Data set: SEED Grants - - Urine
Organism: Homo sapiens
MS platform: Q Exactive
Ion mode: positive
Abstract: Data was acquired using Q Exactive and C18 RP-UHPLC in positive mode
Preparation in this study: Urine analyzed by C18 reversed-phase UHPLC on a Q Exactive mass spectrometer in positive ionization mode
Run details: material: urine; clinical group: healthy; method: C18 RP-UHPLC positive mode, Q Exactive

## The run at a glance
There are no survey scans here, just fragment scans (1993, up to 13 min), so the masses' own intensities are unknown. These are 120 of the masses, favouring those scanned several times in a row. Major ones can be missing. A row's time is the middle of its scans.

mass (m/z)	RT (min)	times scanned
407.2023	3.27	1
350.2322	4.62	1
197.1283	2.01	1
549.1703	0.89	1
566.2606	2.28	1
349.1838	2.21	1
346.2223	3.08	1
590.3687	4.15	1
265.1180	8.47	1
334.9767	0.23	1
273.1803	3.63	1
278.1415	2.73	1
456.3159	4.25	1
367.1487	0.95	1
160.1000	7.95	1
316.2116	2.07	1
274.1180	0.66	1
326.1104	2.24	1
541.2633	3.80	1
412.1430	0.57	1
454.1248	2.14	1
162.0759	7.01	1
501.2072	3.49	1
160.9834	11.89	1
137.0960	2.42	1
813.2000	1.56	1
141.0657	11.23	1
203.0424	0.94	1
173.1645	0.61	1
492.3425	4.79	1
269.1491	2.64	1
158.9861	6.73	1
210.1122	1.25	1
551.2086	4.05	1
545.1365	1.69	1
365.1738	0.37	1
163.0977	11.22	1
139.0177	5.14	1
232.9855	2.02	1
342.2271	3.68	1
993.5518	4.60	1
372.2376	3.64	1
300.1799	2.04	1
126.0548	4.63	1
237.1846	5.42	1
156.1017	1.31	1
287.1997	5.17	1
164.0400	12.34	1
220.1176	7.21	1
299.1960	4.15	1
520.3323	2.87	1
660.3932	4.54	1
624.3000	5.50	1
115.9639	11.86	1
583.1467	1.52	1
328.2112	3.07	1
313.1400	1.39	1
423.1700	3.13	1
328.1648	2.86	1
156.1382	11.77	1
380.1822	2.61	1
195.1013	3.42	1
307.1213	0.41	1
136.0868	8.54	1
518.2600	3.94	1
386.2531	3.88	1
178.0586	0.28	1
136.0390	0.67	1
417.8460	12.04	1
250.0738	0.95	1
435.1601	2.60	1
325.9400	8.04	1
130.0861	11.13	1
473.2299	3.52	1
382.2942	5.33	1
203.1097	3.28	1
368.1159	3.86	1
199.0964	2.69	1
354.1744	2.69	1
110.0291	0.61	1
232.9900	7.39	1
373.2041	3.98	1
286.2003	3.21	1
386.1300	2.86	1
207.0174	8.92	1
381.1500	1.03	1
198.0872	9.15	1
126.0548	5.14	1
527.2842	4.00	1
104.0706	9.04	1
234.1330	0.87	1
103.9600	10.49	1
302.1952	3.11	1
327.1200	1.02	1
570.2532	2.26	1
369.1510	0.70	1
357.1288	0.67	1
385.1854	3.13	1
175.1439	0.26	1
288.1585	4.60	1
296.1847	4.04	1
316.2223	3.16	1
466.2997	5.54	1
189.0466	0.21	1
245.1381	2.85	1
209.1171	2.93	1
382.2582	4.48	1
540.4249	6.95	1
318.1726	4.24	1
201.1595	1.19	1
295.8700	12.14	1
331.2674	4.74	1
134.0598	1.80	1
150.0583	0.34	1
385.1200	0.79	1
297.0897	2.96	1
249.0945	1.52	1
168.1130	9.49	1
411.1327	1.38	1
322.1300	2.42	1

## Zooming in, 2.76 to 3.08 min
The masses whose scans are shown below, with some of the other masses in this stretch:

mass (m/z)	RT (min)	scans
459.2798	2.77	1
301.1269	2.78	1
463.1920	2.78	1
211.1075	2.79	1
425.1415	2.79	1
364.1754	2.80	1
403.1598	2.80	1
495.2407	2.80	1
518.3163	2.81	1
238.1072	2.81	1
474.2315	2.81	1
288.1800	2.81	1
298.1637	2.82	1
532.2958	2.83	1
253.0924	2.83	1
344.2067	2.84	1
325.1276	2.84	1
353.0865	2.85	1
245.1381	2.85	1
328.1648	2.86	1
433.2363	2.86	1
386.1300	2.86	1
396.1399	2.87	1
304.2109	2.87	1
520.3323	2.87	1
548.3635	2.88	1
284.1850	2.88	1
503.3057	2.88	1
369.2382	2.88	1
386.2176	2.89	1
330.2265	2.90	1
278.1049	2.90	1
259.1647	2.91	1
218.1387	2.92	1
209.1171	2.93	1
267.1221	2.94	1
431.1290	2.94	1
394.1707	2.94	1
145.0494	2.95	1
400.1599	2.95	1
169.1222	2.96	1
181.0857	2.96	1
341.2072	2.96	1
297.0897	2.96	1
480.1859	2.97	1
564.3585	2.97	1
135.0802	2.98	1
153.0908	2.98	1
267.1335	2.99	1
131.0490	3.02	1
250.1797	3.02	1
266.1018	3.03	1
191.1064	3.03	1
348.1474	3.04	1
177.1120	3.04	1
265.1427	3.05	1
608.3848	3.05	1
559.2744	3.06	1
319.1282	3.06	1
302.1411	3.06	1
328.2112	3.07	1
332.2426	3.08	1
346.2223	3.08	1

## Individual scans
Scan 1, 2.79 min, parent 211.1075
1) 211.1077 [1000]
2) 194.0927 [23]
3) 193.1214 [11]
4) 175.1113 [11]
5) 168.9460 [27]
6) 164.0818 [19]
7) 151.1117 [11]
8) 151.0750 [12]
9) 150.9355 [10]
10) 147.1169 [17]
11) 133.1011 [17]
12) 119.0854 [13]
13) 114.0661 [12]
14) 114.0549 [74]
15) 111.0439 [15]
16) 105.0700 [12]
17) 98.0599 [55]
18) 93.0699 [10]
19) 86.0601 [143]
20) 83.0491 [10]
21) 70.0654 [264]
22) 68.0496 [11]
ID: Tentatively Cyclic-Pro-hyp, O=C1C2CC(O)CN2C(=O)C2CCCN12 or a related isomer (C10H14N2O3, [M+H]+). (p = 0.58). Likely class: Carboxylic acids and derivatives.
Assigned peaks: m/z 68.0496 C4H6N+ | m/z 70.0654 C4H8N+ | m/z 86.0601 C4H8NO+ | m/z 98.0599 C5H8NO+ | m/z 105.0700 C8H9+ | m/z 111.0439 C6H7O2+ | m/z 114.0549 C5H8NO2+ loss of C5H7NO | m/z 119.0854 C9H11+ loss of CH4N2O3 | m/z 151.0750 C9H11O2+ loss of CH4N2O | m/z 211.1077 C10H15N2O3+ precursor

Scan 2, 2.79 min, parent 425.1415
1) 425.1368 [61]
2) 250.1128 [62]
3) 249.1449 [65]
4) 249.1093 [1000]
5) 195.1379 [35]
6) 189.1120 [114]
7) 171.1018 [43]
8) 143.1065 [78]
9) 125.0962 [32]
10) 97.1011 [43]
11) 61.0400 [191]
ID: Likely formula C18H26O10 ([M+Na]+, ion C18H26NaO10+). (p = 0.74).
Assigned peaks: m/z 97.1011 C7H13+ | m/z 143.1065 C8H15O2+ | m/z 171.1018 C9H15O3+ | m/z 189.1120 C9H17O4+ | m/z 249.1093 C12H18NaO4+ | m/z 249.1449 C13H22NaO3+ | m/z 425.1368 C18H26NaO10+ precursor

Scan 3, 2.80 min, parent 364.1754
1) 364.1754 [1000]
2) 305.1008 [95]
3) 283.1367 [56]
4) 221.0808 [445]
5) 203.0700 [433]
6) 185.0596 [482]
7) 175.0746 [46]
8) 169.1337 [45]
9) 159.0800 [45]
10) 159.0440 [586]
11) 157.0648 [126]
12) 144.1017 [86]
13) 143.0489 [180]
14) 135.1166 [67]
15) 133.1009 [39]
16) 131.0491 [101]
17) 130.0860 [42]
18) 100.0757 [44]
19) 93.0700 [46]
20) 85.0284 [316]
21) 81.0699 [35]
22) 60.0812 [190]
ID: Ion formula probably C19H26NO6+. (p = 0.67).
Candidates for C19H25NO6 [M+H]+, with the chance of each: C[N+](C)(C)CC(CC(=O)[O-])OC(=O)CCCC1OC(=O)c2ccccc21 (in silico): 17% | other: 83%
Assigned peaks: m/z 60.0812 C3H10N+ | m/z 81.0699 C6H9+ | m/z 85.0284 C4H5O2+ | m/z 93.0700 C7H9+ | m/z 100.0757 C5H10NO+ | m/z 130.0860 C6H12NO2+ | m/z 131.0491 C9H7O+ | m/z 133.1009 C10H13+ | m/z 135.1166 C10H15+ | m/z 143.0489 C10H7O+ | m/z 144.1017 C7H14NO2+ | m/z 157.0648 C11H9O+ | m/z 159.0440 C10H7O2+ | m/z 159.0800 C11H11O+ | m/z 175.0746 C11H11O2+ | m/z 185.0596 C12H9O2+ | m/z 203.0700 C12H11O3+ | m/z 221.0808 C12H13O4+ | m/z 305.1008 C16H17O6+ loss of C3H9N | m/z 364.1754 C19H26NO6+ precursor

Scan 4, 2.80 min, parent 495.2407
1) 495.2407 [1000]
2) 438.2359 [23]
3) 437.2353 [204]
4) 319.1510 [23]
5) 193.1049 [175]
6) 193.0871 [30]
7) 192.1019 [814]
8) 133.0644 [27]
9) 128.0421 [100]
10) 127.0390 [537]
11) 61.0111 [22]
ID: Ion formula probably C20H40NaO12+. A better scan would help confirm this.

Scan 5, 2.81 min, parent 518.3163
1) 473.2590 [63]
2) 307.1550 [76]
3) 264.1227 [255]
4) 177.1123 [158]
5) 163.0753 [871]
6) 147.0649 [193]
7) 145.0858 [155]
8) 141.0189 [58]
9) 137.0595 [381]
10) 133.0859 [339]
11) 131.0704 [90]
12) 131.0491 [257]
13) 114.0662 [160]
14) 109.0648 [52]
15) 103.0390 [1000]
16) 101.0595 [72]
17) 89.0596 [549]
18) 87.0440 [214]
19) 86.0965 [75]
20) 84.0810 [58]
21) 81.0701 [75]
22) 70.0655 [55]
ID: Ion formula probably C22H48NO12+. (p = 0.51).
Assigned peaks: m/z 70.0655 C4H8N+ | m/z 81.0701 C6H9+ | m/z 84.0810 C5H10N+ | m/z 86.0965 C5H12N+ | m/z 87.0440 C4H7O2+ | m/z 89.0596 C4H9O2+ | m/z 101.0595 C5H9O2+ | m/z 103.0390 C4H7O3+ | m/z 109.0648 C7H9O+ | m/z 131.0491 C9H7O+ | m/z 131.0704 C6H11O3+ | m/z 133.0859 C6H13O3+ | m/z 137.0595 C8H9O2+ | m/z 141.0189 C6H5O4+ | m/z 145.0858 C7H13O3+ | m/z 147.0649 C6H11O4+ | m/z 163.0753 C10H11O2+ | m/z 177.1123 C8H17O4+ | m/z 264.1227 C14H18NO4+ | m/z 473.2590 C20H41O12+ loss of C2H7N

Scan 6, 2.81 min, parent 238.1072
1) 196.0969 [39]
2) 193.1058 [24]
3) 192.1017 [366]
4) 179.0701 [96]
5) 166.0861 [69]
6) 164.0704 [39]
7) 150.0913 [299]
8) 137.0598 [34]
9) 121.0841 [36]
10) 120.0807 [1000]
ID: Likely formula C12H15NO4 ([M+H]+, ion C12H16NO4+). (p = 0.97). Likely class: Carboxylic acids and derivatives.
Candidates for C12H15NO4 [M+H]+, with the chance of each: N-lactoyl-phenylalanine, CC(O)C(=O)NC(Cc1ccccc1)C(=O)O: 21% | other: 79%
Assigned peaks: m/z 120.0807 C8H10N+ | m/z 150.0913 C9H12NO+ loss of C3H4O3 | m/z 166.0861 C9H12NO2+ loss of C3H4O2 | m/z 179.0701 C10H11O3+ loss of C2H5NO | m/z 192.1017 C11H14NO2+ loss of CH2O2

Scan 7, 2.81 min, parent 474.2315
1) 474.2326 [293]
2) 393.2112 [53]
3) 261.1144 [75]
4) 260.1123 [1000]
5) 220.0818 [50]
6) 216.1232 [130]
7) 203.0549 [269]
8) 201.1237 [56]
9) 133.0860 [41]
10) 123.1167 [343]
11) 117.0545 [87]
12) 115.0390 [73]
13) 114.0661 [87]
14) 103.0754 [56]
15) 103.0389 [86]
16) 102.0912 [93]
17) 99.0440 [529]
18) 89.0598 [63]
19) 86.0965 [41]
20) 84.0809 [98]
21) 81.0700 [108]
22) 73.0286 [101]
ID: Ion formula probably C22H36NO10+. (p = 0.70).
Assigned peaks: m/z 73.0286 C3H5O2+ | m/z 81.0700 C6H9+ | m/z 84.0809 C5H10N+ | m/z 86.0965 C5H12N+ | m/z 89.0598 C4H9O2+ | m/z 99.0440 C5H7O2+ | m/z 102.0912 C5H12NO+ | m/z 103.0389 C4H7O3+ | m/z 103.0754 C5H11O2+ | m/z 115.0390 C5H7O3+ | m/z 117.0545 C5H9O3+ | m/z 123.1167 C9H15+ | m/z 133.0860 C6H13O3+ | m/z 203.0549 C8H11O6+ | m/z 216.1232 C10H18NO4+ | m/z 220.0818 C8H14NO6+ | m/z 260.1123 C11H18NO6+ | m/z 393.2112 C18H33O9+ loss of C4H3NO | m/z 474.2326 C22H36NO10+ precursor

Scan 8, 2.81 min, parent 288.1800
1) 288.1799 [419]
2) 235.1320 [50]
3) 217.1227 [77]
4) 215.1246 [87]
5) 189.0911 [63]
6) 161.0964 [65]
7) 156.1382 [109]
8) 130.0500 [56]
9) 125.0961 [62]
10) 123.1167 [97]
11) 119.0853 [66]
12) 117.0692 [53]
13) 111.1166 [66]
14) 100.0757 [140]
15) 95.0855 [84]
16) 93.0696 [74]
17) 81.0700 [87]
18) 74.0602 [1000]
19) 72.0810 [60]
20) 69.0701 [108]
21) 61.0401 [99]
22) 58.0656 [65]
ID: Ion formula probably C14H26NO5+. (p = 0.78).
Assigned peaks: m/z 58.0656 C3H8N+ | m/z 69.0701 C5H9+ | m/z 72.0810 C4H10N+ | m/z 74.0602 C3H8NO+ | m/z 81.0700 C6H9+ | m/z 93.0696 C7H9+ | m/z 95.0855 C7H11+ | m/z 100.0757 C5H10NO+ | m/z 111.1166 C8H15+ | m/z 117.0692 C9H9+ | m/z 119.0853 C9H11+ | m/z 123.1167 C9H15+ | m/z 125.0961 C8H13O+ | m/z 130.0500 C5H8NO3+ | m/z 156.1382 C9H18NO+ | m/z 161.0964 C11H13O+ | m/z 189.0911 C12H13O2+ | m/z 217.1227 C14H17O2+ | m/z 235.1320 C14H19O3+ loss of 2 H2O + NH3 | m/z 288.1799 C14H26NO5+ precursor

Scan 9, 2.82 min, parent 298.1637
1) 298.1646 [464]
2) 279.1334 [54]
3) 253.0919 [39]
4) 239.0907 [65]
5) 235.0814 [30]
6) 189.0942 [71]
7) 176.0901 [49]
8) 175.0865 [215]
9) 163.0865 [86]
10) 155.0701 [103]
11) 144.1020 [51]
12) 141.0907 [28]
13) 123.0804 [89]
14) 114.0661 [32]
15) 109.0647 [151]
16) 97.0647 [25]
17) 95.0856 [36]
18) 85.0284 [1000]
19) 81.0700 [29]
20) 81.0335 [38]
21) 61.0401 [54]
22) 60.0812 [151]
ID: Ion formula probably C15H24NO5+. Another ion of the same compound would help confirm this. (p = 0.87).
Assigned peaks: m/z 60.0812 C3H10N+ | m/z 85.0284 C4H5O2+ | m/z 109.0647 C7H9O+ | m/z 123.0804 C8H11O+ | m/z 144.1020 C7H14NO2+ | m/z 155.0701 C8H11O3+ | m/z 239.0907 C12H15O5+ loss of C3H9N | m/z 298.1646 C15H24NO5+ precursor

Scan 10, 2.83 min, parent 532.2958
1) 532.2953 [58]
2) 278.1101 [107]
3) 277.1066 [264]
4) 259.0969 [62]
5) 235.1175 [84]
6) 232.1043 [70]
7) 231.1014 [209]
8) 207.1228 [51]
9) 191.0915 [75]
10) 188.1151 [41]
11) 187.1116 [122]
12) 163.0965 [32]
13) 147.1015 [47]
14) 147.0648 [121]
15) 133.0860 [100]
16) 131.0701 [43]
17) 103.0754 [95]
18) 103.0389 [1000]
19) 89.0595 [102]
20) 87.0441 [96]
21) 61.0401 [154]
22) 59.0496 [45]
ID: Ion formula probably C22H46NO13+. (p = 0.59).
Candidates for C22H42O13 [M+NH4]+, with the chance of each: COC(=O)COCCOCCOCCOCCOCCOCCOCCOCCOCC(=O)OC: 15% | CCOC(=O)COCCOCCOCCOCCOCCOCCOCCOCCOCC(=O)O (in silico): 6% | other: 79%
Assigned peaks: m/z 59.0496 C3H7O+ | m/z 87.0441 C4H7O2+ | m/z 89.0595 C4H9O2+ | m/z 103.0389 C4H7O3+ | m/z 103.0754 C5H11O2+ | m/z 131.0701 C6H11O3+ | m/z 133.0860 C6H13O3+ | m/z 147.0648 C6H11O4+ | m/z 147.1015 C7H15O3+ | m/z 187.1116 C13H15O+ | m/z 191.0915 C8H15O5+ | m/z 207.1228 C9H19O5+ | m/z 231.1014 C14H15O3+ | m/z 235.1175 C10H19O6+ | m/z 259.0969 C15H15O4+ | m/z 277.1066 C15H17O5+ | m/z 532.2953 C22H46NO13+ precursor

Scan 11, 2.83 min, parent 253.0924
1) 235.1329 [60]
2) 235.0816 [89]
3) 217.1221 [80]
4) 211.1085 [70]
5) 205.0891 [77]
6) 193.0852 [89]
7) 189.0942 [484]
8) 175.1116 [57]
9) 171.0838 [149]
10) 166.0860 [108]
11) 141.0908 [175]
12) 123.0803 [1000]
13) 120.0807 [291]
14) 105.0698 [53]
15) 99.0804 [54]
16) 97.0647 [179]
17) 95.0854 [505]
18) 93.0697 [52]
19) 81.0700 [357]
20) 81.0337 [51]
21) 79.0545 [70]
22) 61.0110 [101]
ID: Formula candidates: C10H21O3S2+, score 0.58. If right, neutral C10H20O3S2, [M+H]+. Under C10H21O3S2+: assigned product ions: 235.0816 C10H19O2S2+, 205.0891 C9H17O3S+, 189.0942 C9H17O2S+, 171.0838 C9H15OS+, 141.0908 C8H13O2+, 123.0803 C8H11O+, 105.0698 C8H9+, 99.0804 C6H11O+, 97.0647 C6H9O+, 95.0854 C7H11+, 93.0697 C7H9+, 81.0700 C6H9+, 81.0337 C5H5O+, 79.0545 C6H7+, 61.0110 C2H5S+.

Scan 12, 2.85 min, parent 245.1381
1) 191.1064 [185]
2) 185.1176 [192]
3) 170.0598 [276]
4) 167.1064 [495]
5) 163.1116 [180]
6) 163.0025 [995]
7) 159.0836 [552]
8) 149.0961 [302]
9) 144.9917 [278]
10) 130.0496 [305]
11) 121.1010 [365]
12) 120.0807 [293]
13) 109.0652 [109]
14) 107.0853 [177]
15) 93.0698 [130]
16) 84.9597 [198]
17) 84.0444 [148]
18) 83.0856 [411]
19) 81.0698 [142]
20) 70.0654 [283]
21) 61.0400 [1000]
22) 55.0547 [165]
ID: Precursor loses 3 H2O to 191.1064, C2H4O2 to 185.1176, C6H10O5 to 83.0856. Small ions: 121.1010 C9H13+, 120.0807 C8H10N+, 109.0652 C7H9O+, 107.0853 C8H11+, 93.0698 C7H9+, 84.0444 C4H6NO+, 83.0856 C6H11+, 81.0698 C6H9+, 70.0654 C4H8N+, 55.0547 C4H7+. Possible markers: 120.0807 (phenylalanine immonium), 70.0654 (proline immonium).

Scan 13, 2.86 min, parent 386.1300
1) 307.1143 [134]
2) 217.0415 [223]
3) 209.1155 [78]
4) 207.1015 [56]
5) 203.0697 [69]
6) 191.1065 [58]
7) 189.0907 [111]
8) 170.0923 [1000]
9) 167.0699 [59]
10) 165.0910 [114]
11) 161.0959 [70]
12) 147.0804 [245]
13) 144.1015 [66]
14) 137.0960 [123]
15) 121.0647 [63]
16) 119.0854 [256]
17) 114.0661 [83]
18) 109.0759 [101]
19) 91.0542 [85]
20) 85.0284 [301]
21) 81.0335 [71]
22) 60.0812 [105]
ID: Formula candidates: C14H20N5O8+, score 0.64. If right, neutral C14H19N5O8, [M+H]+. Under C14H20N5O8+: fragment formulas: 170.0923 C7H12N3O2+, 167.0699 C9H11O3+, 165.0910 C10H13O2+, 161.0959 C11H13O+, 147.0804 C10H11O+, 144.1015 C7H14NO2+, 137.0960 C9H13O+, 121.0647 C8H9O+, 119.0854 C9H11+, 114.0661 C4H8N3O+, 109.0759 C6H9N2+, 91.0542 C7H7+, 85.0284 C4H5O2+, 81.0335 C5H5O+, 60.0812 C3H10N+.

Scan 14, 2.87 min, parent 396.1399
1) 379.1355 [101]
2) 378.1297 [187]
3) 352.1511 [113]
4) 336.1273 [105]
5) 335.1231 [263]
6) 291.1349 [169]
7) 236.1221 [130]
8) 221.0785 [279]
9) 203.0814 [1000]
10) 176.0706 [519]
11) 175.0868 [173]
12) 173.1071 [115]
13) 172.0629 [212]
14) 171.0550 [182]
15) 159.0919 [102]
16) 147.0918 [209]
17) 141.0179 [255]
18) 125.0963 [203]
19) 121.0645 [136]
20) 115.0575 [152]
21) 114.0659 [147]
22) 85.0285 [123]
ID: Ion formula probably C17H22N3O8+. (p = 0.59).
Assigned peaks: m/z 85.0285 C4H5O2+ | m/z 114.0659 C4H8N3O+ | m/z 121.0645 C8H9O+ | m/z 125.0963 C8H13O+ | m/z 141.0179 C6H5O4+ | m/z 147.0918 C9H11N2+ | m/z 159.0919 C10H11N2+ | m/z 171.0550 C10H7N2O+ | m/z 172.0629 C10H8N2O+• | m/z 173.1071 C11H13N2+ | m/z 175.0868 C10H11N2O+ | m/z 176.0706 C10H10NO2+ | m/z 203.0814 C11H11N2O2+ | m/z 221.0785 C10H11N3O3+• | m/z 291.1349 C15H19N2O4+ | m/z 335.1231 C16H19N2O6+ loss of CH3NO2 | m/z 352.1511 C16H22N3O6+ loss of CO2 | m/z 378.1297 C17H20N3O7+ loss of H2O | m/z 379.1355 C17H21N3O7+•

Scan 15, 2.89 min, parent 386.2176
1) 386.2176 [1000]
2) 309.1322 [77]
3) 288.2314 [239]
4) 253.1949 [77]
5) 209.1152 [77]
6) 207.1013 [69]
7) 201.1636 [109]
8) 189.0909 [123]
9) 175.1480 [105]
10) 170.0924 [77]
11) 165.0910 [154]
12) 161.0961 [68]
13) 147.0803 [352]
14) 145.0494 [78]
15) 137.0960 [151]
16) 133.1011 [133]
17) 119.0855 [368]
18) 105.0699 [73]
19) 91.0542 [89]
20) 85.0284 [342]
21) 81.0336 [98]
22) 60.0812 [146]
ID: Likely formula C19H31NO7 ([M+H]+, ion C19H32NO7+). (p = 0.88). Likely class: Fatty Acyls.
Assigned peaks: m/z 60.0812 C3H10N+ | m/z 81.0336 C5H5O+ | m/z 85.0284 C4H5O2+ | m/z 91.0542 C7H7+ | m/z 105.0699 C8H9+ | m/z 119.0855 C9H11+ | m/z 133.1011 C10H13+ | m/z 137.0960 C9H13O+ | m/z 145.0494 C6H9O4+ | m/z 147.0803 C10H11O+ | m/z 161.0961 C11H13O+ | m/z 165.0910 C10H13O2+ | m/z 175.1480 C13H19+ | m/z 189.0909 C12H13O2+ | m/z 201.1636 C15H21+ | m/z 207.1013 C12H15O3+ | m/z 309.1322 C16H21O6+ | m/z 386.2176 C19H32NO7+ precursor

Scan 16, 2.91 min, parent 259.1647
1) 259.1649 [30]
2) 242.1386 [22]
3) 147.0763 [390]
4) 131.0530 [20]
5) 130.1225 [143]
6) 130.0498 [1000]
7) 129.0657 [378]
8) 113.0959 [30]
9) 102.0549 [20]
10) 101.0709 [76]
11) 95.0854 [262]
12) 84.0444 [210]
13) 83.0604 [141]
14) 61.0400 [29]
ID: Tentatively 4-methylhexanoylglutamine, CCC(C)CCC(=O)NC(CCC(N)=O)C(=O)O or a related isomer (C12H22N2O4, [M+H]+). (p = 0.53). Likely class: Carboxylic acids and derivatives.
Assigned peaks: m/z 83.0604 C4H7N2+ | m/z 84.0444 C4H6NO+ | m/z 95.0854 C7H11+ | m/z 101.0709 C4H9N2O+ | m/z 129.0657 C5H9N2O2+ | m/z 130.0498 C5H8NO3+ | m/z 130.1225 C7H16NO+ | m/z 147.0763 C5H11N2O3+ | m/z 259.1649 C12H23N2O4+ precursor

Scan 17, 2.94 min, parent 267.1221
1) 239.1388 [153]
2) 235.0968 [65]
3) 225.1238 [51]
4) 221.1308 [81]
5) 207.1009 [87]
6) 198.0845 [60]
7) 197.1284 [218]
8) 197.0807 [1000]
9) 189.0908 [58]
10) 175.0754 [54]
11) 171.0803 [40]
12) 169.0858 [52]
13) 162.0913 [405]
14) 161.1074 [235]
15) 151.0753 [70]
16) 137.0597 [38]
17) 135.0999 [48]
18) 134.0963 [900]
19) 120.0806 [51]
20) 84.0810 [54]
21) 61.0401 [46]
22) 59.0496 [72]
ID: Likely formula C14H18O5 ([M+H]+, ion C14H19O5+). Some main peaks are unassigned, so the spectrum may be mixed.

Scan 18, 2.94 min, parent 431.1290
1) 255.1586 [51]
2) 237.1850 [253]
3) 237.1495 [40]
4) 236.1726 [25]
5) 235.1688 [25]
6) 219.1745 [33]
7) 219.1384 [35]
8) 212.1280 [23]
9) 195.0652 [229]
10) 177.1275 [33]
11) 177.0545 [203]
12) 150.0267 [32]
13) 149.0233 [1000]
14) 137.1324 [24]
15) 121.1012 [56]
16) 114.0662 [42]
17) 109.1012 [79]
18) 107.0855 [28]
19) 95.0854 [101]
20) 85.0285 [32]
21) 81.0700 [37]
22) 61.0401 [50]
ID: Small ions: 121.1012 C9H13+, 109.1012 C8H13+, 95.0854 C7H11+.

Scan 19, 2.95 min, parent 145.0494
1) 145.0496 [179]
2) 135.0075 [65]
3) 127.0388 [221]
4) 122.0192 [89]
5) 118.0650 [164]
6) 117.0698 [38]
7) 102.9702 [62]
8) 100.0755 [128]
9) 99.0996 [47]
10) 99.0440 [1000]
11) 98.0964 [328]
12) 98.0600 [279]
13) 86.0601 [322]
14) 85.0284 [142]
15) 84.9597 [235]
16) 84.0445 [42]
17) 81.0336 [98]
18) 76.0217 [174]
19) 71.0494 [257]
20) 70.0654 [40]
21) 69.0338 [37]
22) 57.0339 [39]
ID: The ion is C6H9O4+.

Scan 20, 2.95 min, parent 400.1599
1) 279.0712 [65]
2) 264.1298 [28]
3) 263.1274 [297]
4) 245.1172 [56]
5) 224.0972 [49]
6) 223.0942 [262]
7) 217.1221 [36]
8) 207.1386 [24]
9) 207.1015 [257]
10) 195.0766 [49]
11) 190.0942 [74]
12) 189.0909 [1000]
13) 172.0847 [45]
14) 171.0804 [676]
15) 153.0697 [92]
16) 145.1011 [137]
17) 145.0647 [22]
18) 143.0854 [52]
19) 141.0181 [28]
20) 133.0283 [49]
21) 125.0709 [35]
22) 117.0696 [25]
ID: Tentatively CC(CCC1OC(=O)c2ccccc21)OC1OC(C(=O)O)C(O)C(O)C1O or a related isomer (C18H22O9, [M+NH4]+). (p = 0.52).
Candidates for C18H22O9 [M+NH4]+, with the chance of each: CC(CCC1OC(=O)c2ccccc21)OC1OC(C(=O)O)C(O)C(O)C1O: 41% | CCCCC1(OC2OC(C(=O)O)C(O)C(O)C2O)OC(=O)c2ccccc21: 4% | other: 55%
Assigned peaks: m/z 133.0283 C8H5O2+ | m/z 143.0854 C11H11+ | m/z 145.1011 C11H13+ | m/z 153.0697 C12H9+ | m/z 171.0804 C12H11O+ | m/z 189.0909 C12H13O2+ | m/z 207.1015 C12H15O3+ | m/z 245.1172 C15H17O3+ | m/z 263.1274 C15H19O4+ | m/z 279.0712 C10H15O9+

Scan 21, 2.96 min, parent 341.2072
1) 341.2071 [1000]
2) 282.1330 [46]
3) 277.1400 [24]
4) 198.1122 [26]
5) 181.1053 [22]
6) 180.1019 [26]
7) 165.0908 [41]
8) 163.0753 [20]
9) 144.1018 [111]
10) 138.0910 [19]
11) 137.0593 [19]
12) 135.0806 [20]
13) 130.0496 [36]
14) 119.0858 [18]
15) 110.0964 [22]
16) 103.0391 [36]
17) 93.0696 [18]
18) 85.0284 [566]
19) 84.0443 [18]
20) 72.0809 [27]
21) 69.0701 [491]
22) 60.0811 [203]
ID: Ion formula probably C17H29N2O5+. A better scan would help confirm this. (p = 0.72).
Assigned peaks: m/z 60.0811 C3H10N+ | m/z 69.0701 C5H9+ | m/z 72.0809 C4H10N+ | m/z 85.0284 C4H5O2+ | m/z 103.0391 C4H7O3+ | m/z 130.0496 C5H8NO3+ | m/z 144.1018 C7H14NO2+ | m/z 165.0908 C10H13O2+ | m/z 180.1019 C10H14NO2+ | m/z 198.1122 C10H16NO3+ | m/z 282.1330 C14H20NO5+ loss of C3H9N | m/z 341.2071 C17H29N2O5+ precursor

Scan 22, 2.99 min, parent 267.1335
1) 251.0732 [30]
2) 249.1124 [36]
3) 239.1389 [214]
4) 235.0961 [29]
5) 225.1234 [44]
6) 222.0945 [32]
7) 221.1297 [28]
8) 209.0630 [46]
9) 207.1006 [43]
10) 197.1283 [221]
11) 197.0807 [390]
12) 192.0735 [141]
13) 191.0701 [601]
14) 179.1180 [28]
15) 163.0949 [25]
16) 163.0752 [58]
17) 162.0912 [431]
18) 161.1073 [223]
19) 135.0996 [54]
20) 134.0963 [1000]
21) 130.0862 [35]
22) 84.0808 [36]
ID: Likely formula C13H18N2O4 ([M+H]+, ion C13H19N2O4+). (p = 0.70). Likely class: Carboxylic acids and derivatives.
Candidates for C13H18N2O4 [M+H]+, with the chance of each: CC(=O)NC(CCCCn1cccc1C=O)C(=O)O (in silico): 13% | other: 87%
Assigned peaks: m/z 134.0963 C9H12N+ | m/z 161.1073 C10H13N2+ | m/z 162.0912 C10H12NO+ | m/z 163.0752 C10H11O2+ | m/z 191.0701 C11H11O3+ loss of C2H8N2O | m/z 197.0807 C10H13O4+ loss of C3H6N2 | m/z 197.1283 C10H17N2O2+ loss of C3H2O2 | m/z 207.1006 C12H15O3+ loss of CH4N2O | m/z 225.1234 C11H17N2O3+ loss of C2H2O | m/z 239.1389 C12H19N2O3+ loss of CO

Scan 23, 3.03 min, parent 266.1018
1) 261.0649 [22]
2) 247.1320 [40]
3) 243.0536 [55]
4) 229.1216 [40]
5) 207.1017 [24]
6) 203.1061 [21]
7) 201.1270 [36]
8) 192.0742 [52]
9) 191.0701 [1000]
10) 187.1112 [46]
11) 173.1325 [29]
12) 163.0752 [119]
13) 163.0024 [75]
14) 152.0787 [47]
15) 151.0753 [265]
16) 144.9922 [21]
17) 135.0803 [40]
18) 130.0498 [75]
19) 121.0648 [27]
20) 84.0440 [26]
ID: Ion formula probably C13H16NO5+. (p = 0.63).
Assigned peaks: m/z 130.0498 C5H8NO3+ | m/z 135.0803 C9H11O+ | m/z 151.0753 C9H11O2+ | m/z 163.0752 C10H11O2+ | m/z 191.0701 C11H11O3+ loss of C2H5NO2

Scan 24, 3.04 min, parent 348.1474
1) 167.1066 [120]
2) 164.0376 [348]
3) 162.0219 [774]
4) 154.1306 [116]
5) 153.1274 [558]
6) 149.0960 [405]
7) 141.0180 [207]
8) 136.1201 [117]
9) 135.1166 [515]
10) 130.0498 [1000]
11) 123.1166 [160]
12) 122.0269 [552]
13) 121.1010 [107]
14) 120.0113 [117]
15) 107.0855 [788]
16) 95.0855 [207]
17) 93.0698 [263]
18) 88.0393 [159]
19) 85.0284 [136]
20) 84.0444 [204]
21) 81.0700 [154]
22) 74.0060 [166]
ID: The ion is C15H26NO6S+. Another ion of the same compound would help confirm this. (p = 0.93).
Assigned peaks: m/z 74.0060 C2H4NS+ | m/z 81.0700 C6H9+ | m/z 84.0444 C4H6NO+ | m/z 85.0284 C4H5O2+ | m/z 88.0393 C3H6NO2+ | m/z 93.0698 C7H9+ | m/z 95.0855 C7H11+ | m/z 107.0855 C8H11+ | m/z 120.0113 C3H6NO2S+ | m/z 121.1010 C9H13+ | m/z 122.0269 C3H8NO2S+ | m/z 123.1166 C9H15+ | m/z 130.0498 C5H8NO3+ | m/z 135.1166 C10H15+ | m/z 141.0180 C6H5O4+ | m/z 149.0960 C10H13O+ | m/z 153.1274 C10H17O+ | m/z 162.0219 C5H8NO3S+ | m/z 164.0376 C5H10NO3S+ | m/z 167.1066 C10H15O2+

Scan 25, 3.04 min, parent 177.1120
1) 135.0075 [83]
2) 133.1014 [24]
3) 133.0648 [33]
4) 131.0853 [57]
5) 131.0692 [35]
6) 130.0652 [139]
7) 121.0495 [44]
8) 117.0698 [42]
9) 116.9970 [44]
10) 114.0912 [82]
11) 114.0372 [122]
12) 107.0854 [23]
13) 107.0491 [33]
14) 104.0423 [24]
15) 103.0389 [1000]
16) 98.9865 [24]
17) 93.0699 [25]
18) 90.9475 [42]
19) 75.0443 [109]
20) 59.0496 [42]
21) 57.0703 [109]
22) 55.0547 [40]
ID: Likely formula C8H16O4 ([M+H]+, ion C8H17O4+). (p = 0.95).
Assigned peaks: m/z 55.0547 C4H7+ | m/z 57.0703 C4H9+ | m/z 59.0496 C3H7O+ | m/z 75.0443 C3H7O2+ | m/z 103.0389 C4H7O3+ loss of C4H10O | m/z 121.0495 C4H9O4+ loss of C4H8

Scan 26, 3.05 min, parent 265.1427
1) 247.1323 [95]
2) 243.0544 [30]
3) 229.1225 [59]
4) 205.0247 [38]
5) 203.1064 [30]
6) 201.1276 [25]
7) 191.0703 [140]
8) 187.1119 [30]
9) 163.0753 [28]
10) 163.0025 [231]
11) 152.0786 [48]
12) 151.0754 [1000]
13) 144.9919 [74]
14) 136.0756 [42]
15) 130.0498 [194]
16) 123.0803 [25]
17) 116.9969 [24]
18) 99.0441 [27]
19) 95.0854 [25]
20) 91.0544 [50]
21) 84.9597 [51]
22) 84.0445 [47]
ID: Tentatively Gamma-CEHC, Cc1c(O)cc2c(c1C)OC(C)(CCC(=O)O)CC2 or a related isomer (C15H20O4, [M+H]+). (p = 0.66).
Candidates for C15H20O4 [M+H]+, with the chance of each: Gamma-CEHC, Cc1c(O)cc2c(c1C)OC(C)(CCC(=O)O)CC2: 18% | Cc1cc(O)c(C)c2c1OC(C)(CCC(=O)O)CC2: 12% | other: 70%
Assigned peaks: m/z 91.0544 C7H7+ | m/z 151.0754 C9H11O2+ | m/z 191.0703 C11H11O3+ loss of C4H10O | m/z 229.1225 C15H17O2+ loss of 2 H2O | m/z 247.1323 C15H19O3+ loss of H2O

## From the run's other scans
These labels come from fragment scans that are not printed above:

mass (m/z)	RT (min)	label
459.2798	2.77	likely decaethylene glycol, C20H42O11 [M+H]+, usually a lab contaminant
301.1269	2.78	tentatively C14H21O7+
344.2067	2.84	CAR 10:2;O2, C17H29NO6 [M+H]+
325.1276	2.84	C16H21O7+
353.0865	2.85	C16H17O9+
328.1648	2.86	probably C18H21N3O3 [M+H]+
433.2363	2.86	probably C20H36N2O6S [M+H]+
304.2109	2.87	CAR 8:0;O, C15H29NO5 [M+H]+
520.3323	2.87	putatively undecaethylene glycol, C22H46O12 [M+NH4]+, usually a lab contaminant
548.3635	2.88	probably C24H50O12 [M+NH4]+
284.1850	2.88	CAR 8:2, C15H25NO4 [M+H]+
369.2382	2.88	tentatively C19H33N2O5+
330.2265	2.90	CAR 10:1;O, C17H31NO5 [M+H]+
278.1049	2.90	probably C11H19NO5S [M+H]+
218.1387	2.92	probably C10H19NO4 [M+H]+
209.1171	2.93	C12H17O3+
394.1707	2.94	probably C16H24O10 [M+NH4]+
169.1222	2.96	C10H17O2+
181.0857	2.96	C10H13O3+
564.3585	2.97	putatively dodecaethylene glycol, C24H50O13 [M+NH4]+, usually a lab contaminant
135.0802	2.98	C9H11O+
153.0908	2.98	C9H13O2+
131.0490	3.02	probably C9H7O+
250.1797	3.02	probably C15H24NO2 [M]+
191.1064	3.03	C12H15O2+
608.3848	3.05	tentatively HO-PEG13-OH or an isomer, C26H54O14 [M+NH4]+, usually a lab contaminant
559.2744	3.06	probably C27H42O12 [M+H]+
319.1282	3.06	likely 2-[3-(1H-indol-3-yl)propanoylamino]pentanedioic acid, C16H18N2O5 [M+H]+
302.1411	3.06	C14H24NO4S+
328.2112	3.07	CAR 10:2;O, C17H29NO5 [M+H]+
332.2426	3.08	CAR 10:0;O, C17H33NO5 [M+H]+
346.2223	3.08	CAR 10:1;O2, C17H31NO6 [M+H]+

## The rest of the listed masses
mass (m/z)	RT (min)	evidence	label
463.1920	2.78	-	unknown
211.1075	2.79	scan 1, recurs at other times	tentatively Cyclic-Pro-hyp or an isomer, C10H14N2O3 [M+H]+ (perhaps background, or a peak's tail)
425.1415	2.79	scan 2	probably C18H26O10 [M+Na]+
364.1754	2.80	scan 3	tentatively C19H26NO6+
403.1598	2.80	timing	probably [M+H]+ of the molecule that gives 425.1415 (C18H26O10)
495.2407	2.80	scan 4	tentatively C20H40NaO12+
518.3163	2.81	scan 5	tentatively C22H48NO12+
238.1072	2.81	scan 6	probably C12H15NO4 [M+H]+
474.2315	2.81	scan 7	tentatively C22H36NO10+
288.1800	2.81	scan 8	tentatively C14H26NO5+
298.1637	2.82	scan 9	tentatively C15H24NO5+, in a PEG-type series, so probably a contaminant
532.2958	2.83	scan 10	tentatively C22H46NO13+
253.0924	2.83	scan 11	unknown
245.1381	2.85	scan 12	unknown
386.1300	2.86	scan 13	unknown
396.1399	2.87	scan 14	tentatively C17H22N3O8+
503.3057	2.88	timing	probably [M+H]+ of the molecule that gives 520.3323 (putatively undecaethylene glycol), usually a lab contaminant
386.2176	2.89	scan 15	probably C19H31NO7 [M+H]+, in a PEG-type series, so probably a contaminant
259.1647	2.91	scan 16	tentatively 4-methylhexanoylglutamine or an isomer, C12H22N2O4 [M+H]+
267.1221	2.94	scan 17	probably C14H18O5 [M+H]+ (the spectrum may be mixed)
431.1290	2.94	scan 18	unknown
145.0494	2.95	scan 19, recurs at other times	probably C6H9O4+ (perhaps background, or a peak's tail)
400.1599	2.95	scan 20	tentatively CC(CCC1OC(=O)c2ccccc21)OC1OC(C(=O)O)C(O)C(O)C1O or an isomer, C18H22O9 [M+NH4]+
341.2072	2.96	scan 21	tentatively C17H29N2O5+
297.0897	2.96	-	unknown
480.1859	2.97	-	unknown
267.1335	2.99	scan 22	probably C13H18N2O4 [M+H]+
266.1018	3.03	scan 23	tentatively C13H16NO5+
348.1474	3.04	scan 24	probably C15H26NO6S+
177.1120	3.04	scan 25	probably C8H16O4 [M+H]+
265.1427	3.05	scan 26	tentatively Gamma-CEHC or an isomer, C15H20O4 [M+H]+

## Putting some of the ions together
- At 2.79 min, 2 masses probably come from one molecule, C18H26O10: 425.1415 [M+Na]+ and 403.1598 [M+H]+.
- At 2.87 min, 2 masses probably come from one molecule, putatively undecaethylene glycol (C22H46O12), usually a lab contaminant: 520.3323 [M+NH4]+ and 503.3057 [M+H]+.